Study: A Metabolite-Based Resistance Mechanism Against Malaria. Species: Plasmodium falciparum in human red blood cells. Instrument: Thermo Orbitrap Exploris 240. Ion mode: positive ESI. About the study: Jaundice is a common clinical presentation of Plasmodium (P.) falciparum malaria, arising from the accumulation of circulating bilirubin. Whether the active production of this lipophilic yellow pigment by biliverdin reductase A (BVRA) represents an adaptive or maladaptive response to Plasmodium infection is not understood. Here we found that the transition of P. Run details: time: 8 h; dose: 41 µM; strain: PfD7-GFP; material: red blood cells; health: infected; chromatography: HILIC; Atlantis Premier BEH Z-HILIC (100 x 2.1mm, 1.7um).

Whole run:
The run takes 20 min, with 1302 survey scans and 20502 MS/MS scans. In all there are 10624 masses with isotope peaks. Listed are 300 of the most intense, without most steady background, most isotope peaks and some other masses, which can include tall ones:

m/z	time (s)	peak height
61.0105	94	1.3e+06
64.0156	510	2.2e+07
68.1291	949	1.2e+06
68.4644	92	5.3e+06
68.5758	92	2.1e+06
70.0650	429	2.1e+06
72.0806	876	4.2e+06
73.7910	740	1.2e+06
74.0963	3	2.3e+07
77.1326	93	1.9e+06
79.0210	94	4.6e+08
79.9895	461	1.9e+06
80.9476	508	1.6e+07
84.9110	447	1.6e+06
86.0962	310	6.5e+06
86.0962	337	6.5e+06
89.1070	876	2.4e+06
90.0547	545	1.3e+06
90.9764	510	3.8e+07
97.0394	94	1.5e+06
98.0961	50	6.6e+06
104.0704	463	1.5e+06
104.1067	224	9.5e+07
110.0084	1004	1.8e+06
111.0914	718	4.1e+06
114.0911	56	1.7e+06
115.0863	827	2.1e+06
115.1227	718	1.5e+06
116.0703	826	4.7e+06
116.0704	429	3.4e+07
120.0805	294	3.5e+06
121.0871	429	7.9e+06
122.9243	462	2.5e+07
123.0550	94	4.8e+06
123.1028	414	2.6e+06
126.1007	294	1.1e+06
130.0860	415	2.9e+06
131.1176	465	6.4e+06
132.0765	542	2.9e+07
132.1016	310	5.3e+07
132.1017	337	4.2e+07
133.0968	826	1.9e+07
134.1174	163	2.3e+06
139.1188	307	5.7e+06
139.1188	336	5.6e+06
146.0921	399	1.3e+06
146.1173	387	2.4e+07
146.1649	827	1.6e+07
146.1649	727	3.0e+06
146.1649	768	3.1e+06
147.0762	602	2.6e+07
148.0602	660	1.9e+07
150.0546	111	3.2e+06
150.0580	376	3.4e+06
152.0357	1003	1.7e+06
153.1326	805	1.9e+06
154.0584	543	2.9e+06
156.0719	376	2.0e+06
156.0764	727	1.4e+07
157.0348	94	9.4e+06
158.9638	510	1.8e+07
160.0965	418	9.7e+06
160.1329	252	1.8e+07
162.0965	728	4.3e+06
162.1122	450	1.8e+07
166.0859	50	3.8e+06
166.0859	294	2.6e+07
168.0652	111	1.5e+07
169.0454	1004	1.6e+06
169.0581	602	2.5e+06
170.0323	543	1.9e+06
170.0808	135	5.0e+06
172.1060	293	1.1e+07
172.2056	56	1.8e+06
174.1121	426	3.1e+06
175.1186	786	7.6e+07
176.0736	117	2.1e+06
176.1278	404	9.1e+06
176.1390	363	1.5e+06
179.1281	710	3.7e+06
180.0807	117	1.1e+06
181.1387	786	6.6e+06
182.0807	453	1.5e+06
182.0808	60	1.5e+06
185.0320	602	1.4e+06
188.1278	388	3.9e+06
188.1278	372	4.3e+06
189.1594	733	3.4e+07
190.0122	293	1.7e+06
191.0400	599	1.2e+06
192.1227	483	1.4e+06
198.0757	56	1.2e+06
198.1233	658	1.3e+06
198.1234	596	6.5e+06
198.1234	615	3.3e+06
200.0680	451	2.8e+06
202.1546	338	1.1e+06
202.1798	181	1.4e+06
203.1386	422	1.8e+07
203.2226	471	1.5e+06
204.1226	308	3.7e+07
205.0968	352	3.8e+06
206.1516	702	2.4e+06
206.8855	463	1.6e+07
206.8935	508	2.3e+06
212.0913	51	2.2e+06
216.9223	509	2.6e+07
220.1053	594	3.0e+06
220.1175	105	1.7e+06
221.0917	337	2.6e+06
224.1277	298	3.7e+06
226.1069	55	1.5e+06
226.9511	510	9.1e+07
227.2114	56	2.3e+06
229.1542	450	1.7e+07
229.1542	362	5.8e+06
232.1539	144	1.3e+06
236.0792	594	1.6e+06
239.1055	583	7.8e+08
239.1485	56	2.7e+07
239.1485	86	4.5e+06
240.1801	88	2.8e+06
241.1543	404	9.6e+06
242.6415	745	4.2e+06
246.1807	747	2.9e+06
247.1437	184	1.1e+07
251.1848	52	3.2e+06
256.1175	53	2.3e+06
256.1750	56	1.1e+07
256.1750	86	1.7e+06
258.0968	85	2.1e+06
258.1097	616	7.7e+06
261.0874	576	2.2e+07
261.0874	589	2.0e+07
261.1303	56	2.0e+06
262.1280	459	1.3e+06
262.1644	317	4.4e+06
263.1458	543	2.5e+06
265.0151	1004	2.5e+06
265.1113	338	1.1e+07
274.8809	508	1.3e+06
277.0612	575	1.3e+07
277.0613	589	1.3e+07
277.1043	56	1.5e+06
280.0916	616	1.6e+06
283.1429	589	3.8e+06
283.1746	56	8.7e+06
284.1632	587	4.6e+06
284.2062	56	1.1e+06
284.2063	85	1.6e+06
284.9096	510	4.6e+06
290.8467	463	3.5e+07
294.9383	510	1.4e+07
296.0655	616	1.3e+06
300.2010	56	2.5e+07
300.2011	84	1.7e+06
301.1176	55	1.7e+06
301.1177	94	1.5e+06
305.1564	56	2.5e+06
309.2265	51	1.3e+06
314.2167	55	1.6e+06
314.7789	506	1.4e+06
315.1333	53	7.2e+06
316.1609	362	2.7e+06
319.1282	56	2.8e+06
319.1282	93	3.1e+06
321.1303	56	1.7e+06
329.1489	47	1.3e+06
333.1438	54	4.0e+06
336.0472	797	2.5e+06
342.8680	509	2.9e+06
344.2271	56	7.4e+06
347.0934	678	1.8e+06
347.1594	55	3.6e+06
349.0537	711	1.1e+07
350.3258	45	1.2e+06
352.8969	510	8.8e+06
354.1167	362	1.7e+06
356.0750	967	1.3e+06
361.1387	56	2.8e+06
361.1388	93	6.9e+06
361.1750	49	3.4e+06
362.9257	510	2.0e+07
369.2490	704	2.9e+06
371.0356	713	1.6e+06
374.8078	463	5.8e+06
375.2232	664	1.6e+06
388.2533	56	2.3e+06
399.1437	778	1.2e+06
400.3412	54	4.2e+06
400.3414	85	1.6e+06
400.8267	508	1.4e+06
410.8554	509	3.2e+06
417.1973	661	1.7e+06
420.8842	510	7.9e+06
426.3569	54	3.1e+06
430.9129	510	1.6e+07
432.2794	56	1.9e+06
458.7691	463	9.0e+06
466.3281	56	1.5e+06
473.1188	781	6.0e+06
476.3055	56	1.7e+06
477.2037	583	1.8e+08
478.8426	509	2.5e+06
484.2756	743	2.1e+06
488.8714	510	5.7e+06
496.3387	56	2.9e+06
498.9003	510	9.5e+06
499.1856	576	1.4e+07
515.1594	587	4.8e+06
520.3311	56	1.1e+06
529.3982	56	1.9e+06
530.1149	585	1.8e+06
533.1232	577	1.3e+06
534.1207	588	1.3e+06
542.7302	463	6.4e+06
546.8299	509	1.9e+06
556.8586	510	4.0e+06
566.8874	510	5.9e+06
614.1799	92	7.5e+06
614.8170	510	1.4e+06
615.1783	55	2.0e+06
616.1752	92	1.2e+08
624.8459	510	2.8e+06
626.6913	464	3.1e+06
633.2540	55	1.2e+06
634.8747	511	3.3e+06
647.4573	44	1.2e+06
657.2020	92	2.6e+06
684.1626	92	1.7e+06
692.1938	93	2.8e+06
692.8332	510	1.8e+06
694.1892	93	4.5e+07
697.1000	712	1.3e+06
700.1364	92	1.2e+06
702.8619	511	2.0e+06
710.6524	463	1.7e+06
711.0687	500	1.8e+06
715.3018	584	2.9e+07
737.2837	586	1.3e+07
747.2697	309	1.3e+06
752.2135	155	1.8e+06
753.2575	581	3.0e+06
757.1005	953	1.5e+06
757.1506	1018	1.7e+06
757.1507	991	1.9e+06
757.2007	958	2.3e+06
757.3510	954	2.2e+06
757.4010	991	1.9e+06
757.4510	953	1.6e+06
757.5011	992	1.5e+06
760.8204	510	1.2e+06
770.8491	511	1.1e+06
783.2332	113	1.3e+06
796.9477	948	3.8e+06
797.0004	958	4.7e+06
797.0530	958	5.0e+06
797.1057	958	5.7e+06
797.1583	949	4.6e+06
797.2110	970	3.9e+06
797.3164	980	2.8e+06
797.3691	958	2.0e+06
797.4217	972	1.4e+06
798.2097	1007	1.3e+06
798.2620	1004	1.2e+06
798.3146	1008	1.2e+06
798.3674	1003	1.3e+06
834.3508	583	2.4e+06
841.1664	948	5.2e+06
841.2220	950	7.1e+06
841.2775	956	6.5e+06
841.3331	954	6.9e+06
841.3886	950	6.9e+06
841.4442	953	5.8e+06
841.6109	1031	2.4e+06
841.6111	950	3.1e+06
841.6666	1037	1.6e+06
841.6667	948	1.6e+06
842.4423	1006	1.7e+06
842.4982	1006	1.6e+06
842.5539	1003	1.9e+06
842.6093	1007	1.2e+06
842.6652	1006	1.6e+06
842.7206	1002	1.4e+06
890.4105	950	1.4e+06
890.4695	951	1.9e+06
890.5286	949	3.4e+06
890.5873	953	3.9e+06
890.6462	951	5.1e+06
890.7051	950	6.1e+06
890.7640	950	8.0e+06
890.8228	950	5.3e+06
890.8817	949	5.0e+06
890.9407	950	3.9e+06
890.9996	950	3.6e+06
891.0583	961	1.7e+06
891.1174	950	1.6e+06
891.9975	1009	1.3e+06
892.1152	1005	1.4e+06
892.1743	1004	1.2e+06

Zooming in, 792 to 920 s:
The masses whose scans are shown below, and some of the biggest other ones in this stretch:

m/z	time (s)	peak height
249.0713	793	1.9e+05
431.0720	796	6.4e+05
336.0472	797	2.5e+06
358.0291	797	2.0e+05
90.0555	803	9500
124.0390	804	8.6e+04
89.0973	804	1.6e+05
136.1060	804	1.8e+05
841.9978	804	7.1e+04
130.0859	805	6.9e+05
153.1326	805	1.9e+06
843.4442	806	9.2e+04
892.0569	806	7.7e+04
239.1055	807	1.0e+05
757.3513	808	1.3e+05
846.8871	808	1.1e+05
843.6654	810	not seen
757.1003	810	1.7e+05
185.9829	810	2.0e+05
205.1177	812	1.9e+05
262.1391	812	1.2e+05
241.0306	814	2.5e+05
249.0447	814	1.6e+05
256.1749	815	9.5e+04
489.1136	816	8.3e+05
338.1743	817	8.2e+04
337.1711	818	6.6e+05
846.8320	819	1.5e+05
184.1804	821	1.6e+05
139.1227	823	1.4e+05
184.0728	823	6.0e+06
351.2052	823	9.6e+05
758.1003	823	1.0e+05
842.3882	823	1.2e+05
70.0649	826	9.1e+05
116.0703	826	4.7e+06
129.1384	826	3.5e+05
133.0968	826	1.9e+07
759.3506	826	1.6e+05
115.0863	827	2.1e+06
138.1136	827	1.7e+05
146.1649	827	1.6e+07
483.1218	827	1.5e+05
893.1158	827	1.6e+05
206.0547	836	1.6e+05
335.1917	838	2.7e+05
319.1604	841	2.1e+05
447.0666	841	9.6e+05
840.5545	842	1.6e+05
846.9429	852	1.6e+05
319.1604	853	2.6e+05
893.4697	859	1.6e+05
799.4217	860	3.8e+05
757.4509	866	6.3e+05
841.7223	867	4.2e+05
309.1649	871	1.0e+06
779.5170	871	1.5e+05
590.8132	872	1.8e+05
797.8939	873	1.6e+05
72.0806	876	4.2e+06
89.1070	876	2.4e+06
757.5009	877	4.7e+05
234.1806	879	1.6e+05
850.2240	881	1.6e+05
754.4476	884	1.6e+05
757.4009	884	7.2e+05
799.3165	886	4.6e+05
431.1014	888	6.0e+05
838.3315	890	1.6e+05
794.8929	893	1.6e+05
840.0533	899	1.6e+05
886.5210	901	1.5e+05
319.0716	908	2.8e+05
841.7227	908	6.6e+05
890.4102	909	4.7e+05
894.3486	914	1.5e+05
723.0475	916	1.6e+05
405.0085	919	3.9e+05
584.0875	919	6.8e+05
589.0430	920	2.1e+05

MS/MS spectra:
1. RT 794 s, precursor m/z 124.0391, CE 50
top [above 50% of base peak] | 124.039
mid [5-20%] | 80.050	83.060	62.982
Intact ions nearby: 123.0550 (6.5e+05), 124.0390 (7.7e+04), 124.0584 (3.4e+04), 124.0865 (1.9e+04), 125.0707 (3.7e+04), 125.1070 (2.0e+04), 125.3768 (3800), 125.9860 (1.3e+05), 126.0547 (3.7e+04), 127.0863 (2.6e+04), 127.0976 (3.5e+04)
Ion formula C6H6NO2+; adduct and structure open. May be an in-source fragment. Estimated probability 1.00.
Fragment ions: 80.050 C5H6N+ loss of CO2; 124.039 C6H6NO2+ precursor

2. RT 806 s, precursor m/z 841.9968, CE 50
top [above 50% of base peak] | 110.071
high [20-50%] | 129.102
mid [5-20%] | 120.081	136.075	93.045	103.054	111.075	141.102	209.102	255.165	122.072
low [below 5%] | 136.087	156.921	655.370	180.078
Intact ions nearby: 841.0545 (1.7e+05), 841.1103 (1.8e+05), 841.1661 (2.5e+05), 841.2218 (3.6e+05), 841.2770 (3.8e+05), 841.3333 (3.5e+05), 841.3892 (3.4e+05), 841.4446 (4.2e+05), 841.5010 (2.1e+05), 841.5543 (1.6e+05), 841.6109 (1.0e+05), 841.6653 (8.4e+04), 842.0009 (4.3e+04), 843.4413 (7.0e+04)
By mass alone: 141.102 C7H13N2O+, 136.075 C8H10NO+, 129.102 C6H13N2O+, 120.081 C8H10N+, 110.071 C5H8N3+, 103.054 C8H7+, 93.045 C5H5N2+. Commonly read as 120.081 (phenylalanine immonium), 110.071 (histidine immonium), though other structures fit. No confident formula. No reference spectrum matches. The spectrum may be mixed.

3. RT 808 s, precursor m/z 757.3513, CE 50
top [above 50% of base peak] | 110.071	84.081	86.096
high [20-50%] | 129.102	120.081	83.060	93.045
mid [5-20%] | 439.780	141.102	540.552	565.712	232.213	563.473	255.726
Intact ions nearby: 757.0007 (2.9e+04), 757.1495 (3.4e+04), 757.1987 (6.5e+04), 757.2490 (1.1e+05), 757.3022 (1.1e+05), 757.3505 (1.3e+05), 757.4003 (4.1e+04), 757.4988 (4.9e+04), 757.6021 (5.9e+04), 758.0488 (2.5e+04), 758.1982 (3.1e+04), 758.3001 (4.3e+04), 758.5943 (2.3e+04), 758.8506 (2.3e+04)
By mass alone: 141.102 C7H13N2O+, 129.102 C6H13N2O+, 120.081 C8H10N+, 110.071 C5H8N3+, 93.045 C5H5N2+, 86.096 C5H12N+, 84.081 C5H10N+, 83.060 C4H7N2+. Commonly read as 120.081 (phenylalanine immonium), 110.071 (histidine immonium), 86.096 (leucine or isoleucine immonium), though other structures fit. No confident formula. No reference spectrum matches. The spectrum may be mixed.

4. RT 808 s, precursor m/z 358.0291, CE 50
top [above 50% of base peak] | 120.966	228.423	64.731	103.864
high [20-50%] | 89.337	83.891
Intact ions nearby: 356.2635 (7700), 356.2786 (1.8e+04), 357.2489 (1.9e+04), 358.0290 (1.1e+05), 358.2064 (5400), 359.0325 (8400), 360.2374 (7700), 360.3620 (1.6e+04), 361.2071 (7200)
Ion formula probably C11H14NNaO9P+. This scan alone may not settle the call. Some main peaks are unassigned, so the spectrum may be mixed.

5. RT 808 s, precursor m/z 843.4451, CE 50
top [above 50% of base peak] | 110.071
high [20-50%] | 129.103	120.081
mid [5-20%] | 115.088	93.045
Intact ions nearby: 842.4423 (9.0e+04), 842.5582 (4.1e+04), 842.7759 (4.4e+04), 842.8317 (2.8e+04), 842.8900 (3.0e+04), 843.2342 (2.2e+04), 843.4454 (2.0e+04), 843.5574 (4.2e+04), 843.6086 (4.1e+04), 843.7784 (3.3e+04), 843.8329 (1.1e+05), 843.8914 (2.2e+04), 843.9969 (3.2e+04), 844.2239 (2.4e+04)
By mass alone: 129.103 C6H13N2O+, 120.081 C8H10N+, 110.071 C5H8N3+, 93.045 C5H5N2+. Commonly read as 120.081 (phenylalanine immonium), 110.071 (histidine immonium), though other structures fit. No confident formula. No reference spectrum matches. The spectrum may be mixed.

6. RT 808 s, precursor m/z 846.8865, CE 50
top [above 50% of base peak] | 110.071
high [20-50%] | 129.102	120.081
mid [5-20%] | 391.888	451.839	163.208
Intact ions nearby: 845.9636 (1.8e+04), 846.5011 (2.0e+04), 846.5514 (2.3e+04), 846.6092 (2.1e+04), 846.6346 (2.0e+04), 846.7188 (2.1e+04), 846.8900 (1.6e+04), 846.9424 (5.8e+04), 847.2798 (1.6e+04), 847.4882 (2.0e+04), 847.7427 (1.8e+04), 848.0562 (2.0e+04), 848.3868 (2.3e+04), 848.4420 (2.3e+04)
By mass alone: 129.102 C6H13N2O+, 120.081 C8H10N+, 110.071 C5H8N3+. Commonly read as 120.081 (phenylalanine immonium), 110.071 (histidine immonium), though other structures fit. No confident formula. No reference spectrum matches. The spectrum may be mixed.

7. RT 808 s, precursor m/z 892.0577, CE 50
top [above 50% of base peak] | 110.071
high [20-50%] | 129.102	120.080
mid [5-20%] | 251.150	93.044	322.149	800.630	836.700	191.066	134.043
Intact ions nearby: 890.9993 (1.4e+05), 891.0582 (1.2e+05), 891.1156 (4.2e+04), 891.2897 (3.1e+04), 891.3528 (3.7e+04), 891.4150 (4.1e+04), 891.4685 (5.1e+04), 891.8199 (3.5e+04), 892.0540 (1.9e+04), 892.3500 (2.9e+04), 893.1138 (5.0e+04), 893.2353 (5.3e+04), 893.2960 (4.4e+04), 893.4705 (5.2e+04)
By mass alone: 129.102 C6H13N2O+, 120.080 C8H10N+, 110.071 C5H8N3+, 93.044 C5H5N2+. Commonly read as 120.080 (phenylalanine immonium), 110.071 (histidine immonium), though other structures fit. No confident formula. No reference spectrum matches. The spectrum may be mixed.

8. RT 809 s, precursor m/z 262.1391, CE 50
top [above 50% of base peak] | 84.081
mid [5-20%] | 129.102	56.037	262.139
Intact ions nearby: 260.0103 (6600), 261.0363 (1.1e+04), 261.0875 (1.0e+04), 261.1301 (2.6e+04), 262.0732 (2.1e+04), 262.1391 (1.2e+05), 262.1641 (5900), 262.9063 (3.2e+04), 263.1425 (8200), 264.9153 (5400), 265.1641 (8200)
Ion formula probably C10H20N3O5+. Estimated probability 0.62. Class: Carboxylic acids and derivatives.
Candidates for C10H19N3O5 [M+H]+, with the chance of each: H-Lys-Asp-OH, NCCCCC(N)C(=O)NC(CC(=O)O)C(=O)O 0.15; Alpha-Aspartyl-lysine, NCCCCC(NC(=O)C(N)CC(=O)O)C(=O)O 0.03; none of these 0.82
Fragment ions: 84.081 C5H10N+ loss of C5H10N2O5; 129.102 C6H13N2O+ loss of C4H7NO4; 262.139 C10H20N3O5+ precursor

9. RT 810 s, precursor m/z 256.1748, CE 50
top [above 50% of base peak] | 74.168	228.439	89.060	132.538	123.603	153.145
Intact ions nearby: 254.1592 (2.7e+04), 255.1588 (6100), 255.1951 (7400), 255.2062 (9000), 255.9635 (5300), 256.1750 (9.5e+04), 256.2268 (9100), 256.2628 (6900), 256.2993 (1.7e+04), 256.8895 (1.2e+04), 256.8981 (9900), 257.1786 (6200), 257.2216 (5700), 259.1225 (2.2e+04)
Ion formula C10H26NO6+; adduct and structure open. Another ion of the same compound would help confirm this. Some main peaks are unassigned, so the spectrum may be mixed.

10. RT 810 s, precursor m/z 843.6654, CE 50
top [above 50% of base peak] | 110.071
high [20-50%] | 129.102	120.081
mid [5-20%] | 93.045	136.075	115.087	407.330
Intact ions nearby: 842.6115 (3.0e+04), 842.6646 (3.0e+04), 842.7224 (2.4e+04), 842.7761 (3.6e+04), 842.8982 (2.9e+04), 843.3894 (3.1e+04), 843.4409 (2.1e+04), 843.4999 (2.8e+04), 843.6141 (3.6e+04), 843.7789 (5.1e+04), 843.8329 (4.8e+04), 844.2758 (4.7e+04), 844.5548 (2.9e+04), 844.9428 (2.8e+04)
By mass alone: 129.102 C6H13N2O+, 120.081 C8H10N+, 110.071 C5H8N3+, 93.045 C5H5N2+. Commonly read as 120.081 (phenylalanine immonium), 110.071 (histidine immonium), though other structures fit. No confident formula. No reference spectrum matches.

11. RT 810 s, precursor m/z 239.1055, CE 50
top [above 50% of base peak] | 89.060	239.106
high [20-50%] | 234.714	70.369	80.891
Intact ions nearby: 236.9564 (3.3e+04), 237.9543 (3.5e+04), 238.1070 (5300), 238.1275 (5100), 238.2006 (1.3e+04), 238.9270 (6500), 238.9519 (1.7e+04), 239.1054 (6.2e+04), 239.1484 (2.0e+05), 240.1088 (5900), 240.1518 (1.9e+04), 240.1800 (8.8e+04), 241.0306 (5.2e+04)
Ion formula probably C8H19N2O4S+. This scan alone may not settle the call. The spectrum may be mixed.

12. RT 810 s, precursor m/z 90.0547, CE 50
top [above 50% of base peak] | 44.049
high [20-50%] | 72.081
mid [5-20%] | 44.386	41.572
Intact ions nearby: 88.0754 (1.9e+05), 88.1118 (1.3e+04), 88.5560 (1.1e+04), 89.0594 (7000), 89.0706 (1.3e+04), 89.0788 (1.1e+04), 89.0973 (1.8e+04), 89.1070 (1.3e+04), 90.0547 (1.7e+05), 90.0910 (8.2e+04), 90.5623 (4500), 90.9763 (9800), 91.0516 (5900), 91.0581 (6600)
Tentatively Alanine, CC(N)C(=O)O (C3H7NO2, [M+H]+). Estimated probability 0.51. Class: Carboxylic acids and derivatives.
Candidates for C3H7NO2 [M+H]+, with the chance of each: Alanine, CC(N)C(=O)O 0.51; Sarcosine, CNCC(=O)O 0.13; none of these 0.36
Fragment ions: 44.049 C2H6N+ loss of CH2O2

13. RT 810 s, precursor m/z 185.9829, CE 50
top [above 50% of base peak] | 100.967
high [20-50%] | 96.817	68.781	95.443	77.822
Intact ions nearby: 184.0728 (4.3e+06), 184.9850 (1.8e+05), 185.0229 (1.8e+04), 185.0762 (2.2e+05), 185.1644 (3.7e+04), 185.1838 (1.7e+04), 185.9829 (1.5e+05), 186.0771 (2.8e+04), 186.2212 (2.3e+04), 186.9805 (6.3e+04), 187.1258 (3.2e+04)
Likely inorganic or metal-containing ion. This scan alone may not settle the call. Estimated probability 0.78.

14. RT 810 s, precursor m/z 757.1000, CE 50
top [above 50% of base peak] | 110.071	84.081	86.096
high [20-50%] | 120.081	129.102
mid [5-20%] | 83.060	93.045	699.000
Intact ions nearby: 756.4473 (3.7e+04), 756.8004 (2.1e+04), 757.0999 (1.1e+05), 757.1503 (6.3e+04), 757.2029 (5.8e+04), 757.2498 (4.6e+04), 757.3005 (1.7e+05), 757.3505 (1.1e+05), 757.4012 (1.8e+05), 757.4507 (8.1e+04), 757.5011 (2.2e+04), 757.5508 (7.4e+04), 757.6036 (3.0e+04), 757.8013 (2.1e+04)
By mass alone: 129.102 C6H13N2O+, 120.081 C8H10N+, 110.071 C5H8N3+, 93.045 C5H5N2+, 86.096 C5H12N+, 84.081 C5H10N+, 83.060 C4H7N2+. Commonly read as 120.081 (phenylalanine immonium), 110.071 (histidine immonium), 86.096 (leucine or isoleucine immonium), though other structures fit. No confident formula. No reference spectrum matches. The spectrum may be mixed.

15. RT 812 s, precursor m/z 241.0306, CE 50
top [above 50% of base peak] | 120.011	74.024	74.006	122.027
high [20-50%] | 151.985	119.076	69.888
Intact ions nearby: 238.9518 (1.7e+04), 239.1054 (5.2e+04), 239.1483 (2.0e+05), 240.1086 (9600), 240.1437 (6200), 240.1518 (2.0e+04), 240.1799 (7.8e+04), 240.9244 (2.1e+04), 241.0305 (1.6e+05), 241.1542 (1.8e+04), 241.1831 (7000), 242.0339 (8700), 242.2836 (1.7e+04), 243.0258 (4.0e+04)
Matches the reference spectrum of Cystine. Formula C6H12N2O4S2, ion [M+H]+, structure NC(CSSCC(N)C(=O)O)C(=O)O. Class: Organic acids and derivatives / Carboxylic acids and derivatives.
Fragment ions: 74.006 C2H4NS+ loss of C4H9NO4S; 74.024 C2H4NO2+ loss of C4H9NO2S2; 120.011 C3H6NO2S+ loss of C3H7NO2S; 122.027 C3H8NO2S+ loss of C3H5NO2S

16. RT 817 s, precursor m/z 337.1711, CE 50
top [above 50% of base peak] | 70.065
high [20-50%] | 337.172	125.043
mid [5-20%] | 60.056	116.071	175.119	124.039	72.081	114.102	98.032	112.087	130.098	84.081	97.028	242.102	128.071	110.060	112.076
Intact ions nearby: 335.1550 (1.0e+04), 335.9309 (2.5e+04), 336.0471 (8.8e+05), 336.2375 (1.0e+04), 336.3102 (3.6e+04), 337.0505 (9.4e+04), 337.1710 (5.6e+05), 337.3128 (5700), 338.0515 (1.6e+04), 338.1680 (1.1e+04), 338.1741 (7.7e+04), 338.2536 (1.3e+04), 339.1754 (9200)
Ion C12H25N4O7+, likely [M+H]+ of C12H24N4O7; structure open. Estimated probability 0.92.
Candidates for C12H24N4O7 [M+H]+, with the chance of each: NC(N)=NCCCC(NCC(=O)C(O)C(O)C(O)CO)C(=O)O 0.04; N2-Fructopyranosylarginine, N=C(N)NCCCC(NCC1(O)OCC(O)C(O)C1O)C(=O)O 0.04; NC(N)=NCCCC(N)C(=O)OCC1OC(O)C(O)C(O)C1O 0.04; none of these 0.88
Fragment ions: 70.065 C4H8N+; 72.081 C4H10N+; 84.081 C5H10N+; 97.028 C5H5O2+; 110.060 C6H8NO+; 112.076 C6H10NO+; 112.087 C5H10N3+; 114.102 C5H12N3+; 116.071 C5H10NO2+; 124.039 C6H6NO2+; 128.071 C6H10NO2+; 130.098 C5H12N3O+; 175.119 C6H15N4O2+ loss of C6H10O5; 242.102 C11H16NO5+; 337.172 C12H25N4O7+ precursor

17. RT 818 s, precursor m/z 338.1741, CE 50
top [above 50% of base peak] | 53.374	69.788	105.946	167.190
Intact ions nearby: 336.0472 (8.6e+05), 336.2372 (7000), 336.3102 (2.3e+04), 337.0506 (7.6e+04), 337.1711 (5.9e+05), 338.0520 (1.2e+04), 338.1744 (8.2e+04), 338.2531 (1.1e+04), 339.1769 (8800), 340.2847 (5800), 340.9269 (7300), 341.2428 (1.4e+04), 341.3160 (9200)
Ion formula probably C21H24NO3+. This scan alone may not settle the call. Some main peaks are unassigned, so the spectrum may be mixed.

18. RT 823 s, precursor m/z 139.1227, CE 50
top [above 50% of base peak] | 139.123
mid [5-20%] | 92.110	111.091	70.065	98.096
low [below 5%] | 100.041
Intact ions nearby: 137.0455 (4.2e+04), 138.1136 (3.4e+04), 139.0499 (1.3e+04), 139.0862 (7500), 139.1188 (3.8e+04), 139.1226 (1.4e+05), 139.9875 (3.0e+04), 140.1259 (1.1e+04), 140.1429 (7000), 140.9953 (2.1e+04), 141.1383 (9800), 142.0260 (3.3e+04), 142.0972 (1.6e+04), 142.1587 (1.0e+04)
Ion formula C8H15N2+; adduct and structure open. Estimated probability 0.99.
Fragment ions: 70.065 C4H8N+ loss of C4H7N; 98.096 C6H12N+ loss of C2H3N; 111.091 C6H11N2+ loss of C2H4; 139.123 C8H15N2+ precursor

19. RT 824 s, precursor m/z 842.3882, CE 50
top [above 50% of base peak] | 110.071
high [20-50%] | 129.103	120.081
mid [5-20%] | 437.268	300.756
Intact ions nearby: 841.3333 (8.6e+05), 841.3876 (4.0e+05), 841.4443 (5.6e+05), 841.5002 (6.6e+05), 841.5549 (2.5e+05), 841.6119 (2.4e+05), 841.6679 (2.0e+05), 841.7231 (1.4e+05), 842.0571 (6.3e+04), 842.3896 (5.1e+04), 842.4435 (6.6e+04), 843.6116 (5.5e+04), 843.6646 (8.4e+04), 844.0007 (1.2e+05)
By mass alone: 120.081 C8H10N+, 110.071 C5H8N3+. Commonly read as 120.081 (phenylalanine immonium), 110.071 (histidine immonium), though other structures fit. No confident formula. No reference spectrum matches. The spectrum may be mixed.

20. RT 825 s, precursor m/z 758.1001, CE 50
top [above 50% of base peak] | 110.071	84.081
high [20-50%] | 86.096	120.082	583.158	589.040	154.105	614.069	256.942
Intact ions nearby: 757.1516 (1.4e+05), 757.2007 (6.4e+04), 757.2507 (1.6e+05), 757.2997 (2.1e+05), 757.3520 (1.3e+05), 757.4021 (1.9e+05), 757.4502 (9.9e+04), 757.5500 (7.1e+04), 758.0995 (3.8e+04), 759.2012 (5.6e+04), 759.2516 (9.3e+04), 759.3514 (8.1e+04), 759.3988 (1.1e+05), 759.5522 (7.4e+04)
By mass alone: 110.071 C5H8N3+, 86.096 C5H12N+, 84.081 C5H10N+. Commonly read as 110.071 (histidine immonium), 86.096 (leucine or isoleucine immonium), 84.081 (lysine or pipecolate immonium), though other structures fit. No confident formula. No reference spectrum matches. The spectrum may be mixed.

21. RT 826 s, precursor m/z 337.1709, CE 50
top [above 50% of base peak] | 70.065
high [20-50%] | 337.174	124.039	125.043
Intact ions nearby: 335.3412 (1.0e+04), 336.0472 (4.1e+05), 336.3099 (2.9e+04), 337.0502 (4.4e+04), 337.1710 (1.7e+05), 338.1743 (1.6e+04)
Ion C12H25N4O7+, likely [M+H]+ of C12H24N4O7; structure open. This scan alone may not settle the call. Estimated probability 0.87.
Fragment ions: 70.065 C4H8N+; 124.039 C6H6NO2+; 337.174 C12H25N4O7+ precursor

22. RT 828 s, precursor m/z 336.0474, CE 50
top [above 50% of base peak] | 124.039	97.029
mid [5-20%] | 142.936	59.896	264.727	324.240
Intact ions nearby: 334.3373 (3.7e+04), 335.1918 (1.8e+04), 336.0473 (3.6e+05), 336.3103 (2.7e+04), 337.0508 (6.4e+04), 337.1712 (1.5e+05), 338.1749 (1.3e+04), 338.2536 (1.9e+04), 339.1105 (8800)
Tentatively nicotinate mononucleotide, O=C([O-])c1ccc[n+](C2OC(COP(=O)(O)O)C(O)C2O)c1 (C11H14NO9P, [M+H]+). Estimated probability 0.69.
Candidates for C11H14NO9P [M+H]+, with the chance of each: nicotinate mononucleotide, O=C([O-])c1ccc[n+](C2OC(COP(=O)(O)O)C(O)C2O)c1 0.69; O=C(OC1OC(COP(=O)(O)O)C(O)C1O)c1cccnc1 0.07; none of these 0.24
Fragment ions: 97.029 C5H5O2+; 124.039 C6H6NO2+

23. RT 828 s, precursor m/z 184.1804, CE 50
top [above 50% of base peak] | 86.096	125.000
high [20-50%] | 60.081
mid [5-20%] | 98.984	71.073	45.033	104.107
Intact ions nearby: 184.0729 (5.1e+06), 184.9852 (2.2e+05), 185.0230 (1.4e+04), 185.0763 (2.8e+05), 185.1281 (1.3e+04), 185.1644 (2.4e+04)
Ion formula probably C10H22N3+. Estimated probability 0.84. The spectrum may be mixed.
Fragment ions: 60.081 C3H10N+ loss of C7H12N2; 86.096 C5H12N+ loss of C5H10N2

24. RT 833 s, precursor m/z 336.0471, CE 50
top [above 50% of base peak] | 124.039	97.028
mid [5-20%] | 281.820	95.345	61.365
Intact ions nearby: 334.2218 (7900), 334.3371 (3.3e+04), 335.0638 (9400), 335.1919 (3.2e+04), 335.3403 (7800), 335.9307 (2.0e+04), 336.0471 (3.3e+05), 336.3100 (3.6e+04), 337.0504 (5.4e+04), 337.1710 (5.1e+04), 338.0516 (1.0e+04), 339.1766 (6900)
C11H14NO9P, seen as [M+H]+; assigned to nicotinate mononucleotide, O=C([O-])c1ccc[n+](C2OC(COP(=O)(O)O)C(O)C2O)c1. Estimated probability 0.95.
Candidates for C11H14NO9P [M+H]+, with the chance of each: nicotinate mononucleotide, O=C([O-])c1ccc[n+](C2OC(COP(=O)(O)O)C(O)C2O)c1 0.95; none of these 0.05
Fragment ions: 97.028 C5H5O2+; 124.039 C6H6NO2+ (piece *[n+]1cccc(C(=O)[O-])c1)

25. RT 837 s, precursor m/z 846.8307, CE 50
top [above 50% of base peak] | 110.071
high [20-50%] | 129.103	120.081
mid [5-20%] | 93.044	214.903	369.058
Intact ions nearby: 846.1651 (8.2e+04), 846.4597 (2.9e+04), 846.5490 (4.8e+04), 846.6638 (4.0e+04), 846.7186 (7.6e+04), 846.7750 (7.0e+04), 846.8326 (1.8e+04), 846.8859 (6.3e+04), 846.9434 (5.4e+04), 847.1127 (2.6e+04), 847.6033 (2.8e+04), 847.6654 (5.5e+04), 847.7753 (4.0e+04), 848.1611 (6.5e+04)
By mass alone: 120.081 C8H10N+, 110.071 C5H8N3+. Commonly read as 120.081 (phenylalanine immonium), 110.071 (histidine immonium), though other structures fit. No confident formula. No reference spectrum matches. The spectrum may be mixed.

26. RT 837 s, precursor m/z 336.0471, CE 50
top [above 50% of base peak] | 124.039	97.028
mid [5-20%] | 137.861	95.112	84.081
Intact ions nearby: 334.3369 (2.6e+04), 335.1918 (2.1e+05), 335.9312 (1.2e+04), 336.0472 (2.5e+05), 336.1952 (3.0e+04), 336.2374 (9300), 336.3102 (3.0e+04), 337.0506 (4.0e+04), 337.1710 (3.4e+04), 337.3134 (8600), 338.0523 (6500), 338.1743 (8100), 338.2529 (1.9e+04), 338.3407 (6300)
Likely nicotinate mononucleotide, O=C([O-])c1ccc[n+](C2OC(COP(=O)(O)O)C(O)C2O)c1 (C11H14NO9P, [M+H]+). Estimated probability 0.84.
Candidates for C11H14NO9P [M+H]+, with the chance of each: nicotinate mononucleotide, O=C([O-])c1ccc[n+](C2OC(COP(=O)(O)O)C(O)C2O)c1 0.84; none of these 0.16
Fragment ions: 84.081 C5H10N+; 97.028 C5H5O2+; 124.039 C6H6NO2+ (piece *[n+]1cccc(C(=O)[O-])c1)

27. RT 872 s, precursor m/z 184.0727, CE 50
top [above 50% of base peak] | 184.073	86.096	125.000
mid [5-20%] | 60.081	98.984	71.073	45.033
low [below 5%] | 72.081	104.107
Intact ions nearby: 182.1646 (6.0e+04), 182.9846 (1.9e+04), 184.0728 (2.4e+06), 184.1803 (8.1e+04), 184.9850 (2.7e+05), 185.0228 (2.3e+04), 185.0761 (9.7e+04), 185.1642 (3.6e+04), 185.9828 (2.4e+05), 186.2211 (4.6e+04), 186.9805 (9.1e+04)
Ion formula C5H15NO4P+; adduct and structure open. Estimated probability 1.00.
Fragment ions: 45.033 C2H5O+ loss of C3H10NO3P; 60.081 C3H10N+ loss of C2H5O4P; 72.081 C4H10N+ loss of CH5O4P; 86.096 C5H12N+ loss of H3PO4; 98.984 H4O4P+ loss of C5H11N; 104.107 C5H14NO+ loss of HPO3; 125.000 C2H6O4P+ loss of C3H9N; 184.073 C5H15NO4P+ precursor

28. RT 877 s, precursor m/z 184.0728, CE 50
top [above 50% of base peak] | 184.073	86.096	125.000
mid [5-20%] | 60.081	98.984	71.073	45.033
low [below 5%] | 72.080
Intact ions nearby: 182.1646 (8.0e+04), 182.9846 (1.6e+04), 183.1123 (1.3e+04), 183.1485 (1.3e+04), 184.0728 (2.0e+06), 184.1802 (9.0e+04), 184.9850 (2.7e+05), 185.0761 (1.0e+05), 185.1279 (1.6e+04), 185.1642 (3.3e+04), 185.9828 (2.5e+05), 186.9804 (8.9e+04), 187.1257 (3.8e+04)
Ion formula C5H15NO4P+; adduct and structure open. Estimated probability 1.00.
Fragment ions: 45.033 C2H5O+ loss of C3H10NO3P; 60.081 C3H10N+ loss of C2H5O4P; 72.080 C4H10N+ loss of CH5O4P; 86.096 C5H12N+ loss of H3PO4; 98.984 H4O4P+ loss of C5H11N; 125.000 C2H6O4P+ loss of C3H9N; 184.073 C5H15NO4P+ precursor

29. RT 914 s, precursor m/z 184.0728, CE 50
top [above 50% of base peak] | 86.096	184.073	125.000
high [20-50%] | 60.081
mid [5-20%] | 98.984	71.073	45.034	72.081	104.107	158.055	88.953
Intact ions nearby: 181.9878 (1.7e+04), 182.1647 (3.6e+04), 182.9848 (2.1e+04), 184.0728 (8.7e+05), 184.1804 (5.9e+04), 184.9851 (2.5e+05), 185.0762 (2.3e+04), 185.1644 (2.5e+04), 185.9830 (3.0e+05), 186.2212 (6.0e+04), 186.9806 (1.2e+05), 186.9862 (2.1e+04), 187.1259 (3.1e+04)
Ion formula C5H15NO4P+; adduct and structure open. Estimated probability 1.00.
Fragment ions: 45.034 C2H5O+ loss of C3H10NO3P; 60.081 C3H10N+ loss of C2H5O4P; 72.081 C4H10N+ loss of CH5O4P; 86.096 C5H12N+ loss of H3PO4; 98.984 H4O4P+ loss of C5H11N; 104.107 C5H14NO+ loss of HPO3; 125.000 C2H6O4P+ loss of C3H9N; 184.073 C5H15NO4P+ precursor

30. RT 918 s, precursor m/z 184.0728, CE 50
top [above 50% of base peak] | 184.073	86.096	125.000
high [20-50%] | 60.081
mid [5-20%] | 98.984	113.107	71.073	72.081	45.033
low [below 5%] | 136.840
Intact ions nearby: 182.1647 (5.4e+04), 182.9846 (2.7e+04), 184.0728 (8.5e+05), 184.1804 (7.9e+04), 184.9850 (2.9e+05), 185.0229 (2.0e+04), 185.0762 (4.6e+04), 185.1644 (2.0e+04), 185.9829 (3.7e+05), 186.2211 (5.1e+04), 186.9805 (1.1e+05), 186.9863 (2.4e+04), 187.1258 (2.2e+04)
Ion formula C5H15NO4P+; adduct and structure open. Estimated probability 1.00.
Fragment ions: 45.033 C2H5O+ loss of C3H10NO3P; 60.081 C3H10N+ loss of C2H5O4P; 72.081 C4H10N+ loss of CH5O4P; 86.096 C5H12N+ loss of H3PO4; 98.984 H4O4P+ loss of C5H11N; 125.000 C2H6O4P+ loss of C3H9N; 184.073 C5H15NO4P+ precursor

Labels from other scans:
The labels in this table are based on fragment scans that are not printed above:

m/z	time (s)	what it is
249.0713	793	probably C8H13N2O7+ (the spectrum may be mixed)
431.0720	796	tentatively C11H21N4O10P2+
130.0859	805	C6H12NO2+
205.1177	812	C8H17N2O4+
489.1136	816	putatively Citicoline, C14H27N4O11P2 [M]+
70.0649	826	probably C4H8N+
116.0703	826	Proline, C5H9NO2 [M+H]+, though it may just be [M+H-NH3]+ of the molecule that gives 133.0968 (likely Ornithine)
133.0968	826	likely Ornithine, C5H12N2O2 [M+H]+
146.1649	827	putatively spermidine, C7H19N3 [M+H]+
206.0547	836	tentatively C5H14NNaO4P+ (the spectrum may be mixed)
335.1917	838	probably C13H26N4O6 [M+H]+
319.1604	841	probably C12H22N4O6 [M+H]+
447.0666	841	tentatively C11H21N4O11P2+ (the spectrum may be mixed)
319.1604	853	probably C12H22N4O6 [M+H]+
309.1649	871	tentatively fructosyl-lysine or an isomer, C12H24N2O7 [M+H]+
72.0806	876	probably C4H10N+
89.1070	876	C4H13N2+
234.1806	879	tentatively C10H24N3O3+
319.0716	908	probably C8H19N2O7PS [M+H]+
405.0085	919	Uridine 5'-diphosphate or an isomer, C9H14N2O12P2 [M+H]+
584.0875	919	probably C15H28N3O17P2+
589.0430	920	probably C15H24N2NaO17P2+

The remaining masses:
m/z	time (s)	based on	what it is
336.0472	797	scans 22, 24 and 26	nicotinate mononucleotide, C11H14NO9P [M+H]+
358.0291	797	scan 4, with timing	probably [M+Na]+ of the molecule that gives 336.0472 (nicotinate mononucleotide)
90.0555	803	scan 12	tentatively Alanine, C3H7NO2 [M+H]+
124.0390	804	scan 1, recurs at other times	C6H6NO2+ (perhaps background, or a peak's tail)
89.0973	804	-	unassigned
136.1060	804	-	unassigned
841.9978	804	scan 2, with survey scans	probably an isotope peak of 841.6664
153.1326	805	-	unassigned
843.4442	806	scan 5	unassigned
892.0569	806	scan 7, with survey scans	probably an isotope peak of 890.0565
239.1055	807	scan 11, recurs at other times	tentatively C8H19N2O4S+ (the spectrum may be mixed) (perhaps background, or a peak's tail)
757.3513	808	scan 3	unassigned
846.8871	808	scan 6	unassigned
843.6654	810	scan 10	unassigned
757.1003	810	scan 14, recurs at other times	unassigned (perhaps background, or a peak's tail)
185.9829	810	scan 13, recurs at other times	probably an inorganic or metal-containing ion (perhaps background, or a peak's tail)
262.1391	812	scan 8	tentatively C10H20N3O5+
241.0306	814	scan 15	putatively Cystine, C6H12N2O4S2 [M+H]+
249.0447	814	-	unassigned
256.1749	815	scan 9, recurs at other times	probably C10H26NO6+ (the spectrum may be mixed) (perhaps background, or a peak's tail)
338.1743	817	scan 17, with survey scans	probably an isotope peak of 337.1711, and not the ion that its scan alone suggests
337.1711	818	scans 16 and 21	probably C12H24N4O7 [M+H]+
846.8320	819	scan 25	unassigned
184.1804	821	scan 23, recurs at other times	tentatively C10H22N3+ (the spectrum may be mixed) (perhaps background, or a peak's tail)
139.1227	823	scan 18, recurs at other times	C8H15N2+ (perhaps background, or a peak's tail)
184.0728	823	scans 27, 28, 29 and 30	C5H15NO4P+
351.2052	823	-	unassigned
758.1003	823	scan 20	unassigned
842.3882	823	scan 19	unassigned
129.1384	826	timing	probably [M+H-NH3]+ of the molecule that gives 146.1649 (putatively spermidine)
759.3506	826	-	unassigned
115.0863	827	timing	probably [M+H-H2O]+ of the molecule that gives 133.0968 (likely Ornithine)
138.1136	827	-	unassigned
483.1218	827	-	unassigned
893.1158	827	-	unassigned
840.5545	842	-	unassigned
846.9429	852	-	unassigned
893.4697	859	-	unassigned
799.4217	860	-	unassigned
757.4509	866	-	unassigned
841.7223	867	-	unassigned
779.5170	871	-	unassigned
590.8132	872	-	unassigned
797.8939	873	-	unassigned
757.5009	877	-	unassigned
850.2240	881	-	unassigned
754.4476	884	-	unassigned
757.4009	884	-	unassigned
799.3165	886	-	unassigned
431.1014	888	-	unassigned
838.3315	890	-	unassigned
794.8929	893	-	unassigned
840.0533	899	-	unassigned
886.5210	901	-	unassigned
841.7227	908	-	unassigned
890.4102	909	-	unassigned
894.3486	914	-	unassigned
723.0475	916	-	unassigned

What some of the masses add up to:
- At 797 s, 2 masses probably come from one molecule, nicotinate mononucleotide (C11H14NO9P): 336.0472 [M+H]+ and 358.0291 [M+Na]+.
- At 826 s, 2 masses probably come from one molecule, likely Ornithine (C5H12N2O2): 133.0968 [M+H]+ and 115.0863 [M+H-H2O]+.
- At 827 s, 2 masses probably come from one molecule, putatively spermidine (C7H19N3): 146.1649 [M+H]+ and 129.1384 [M+H-NH3]+.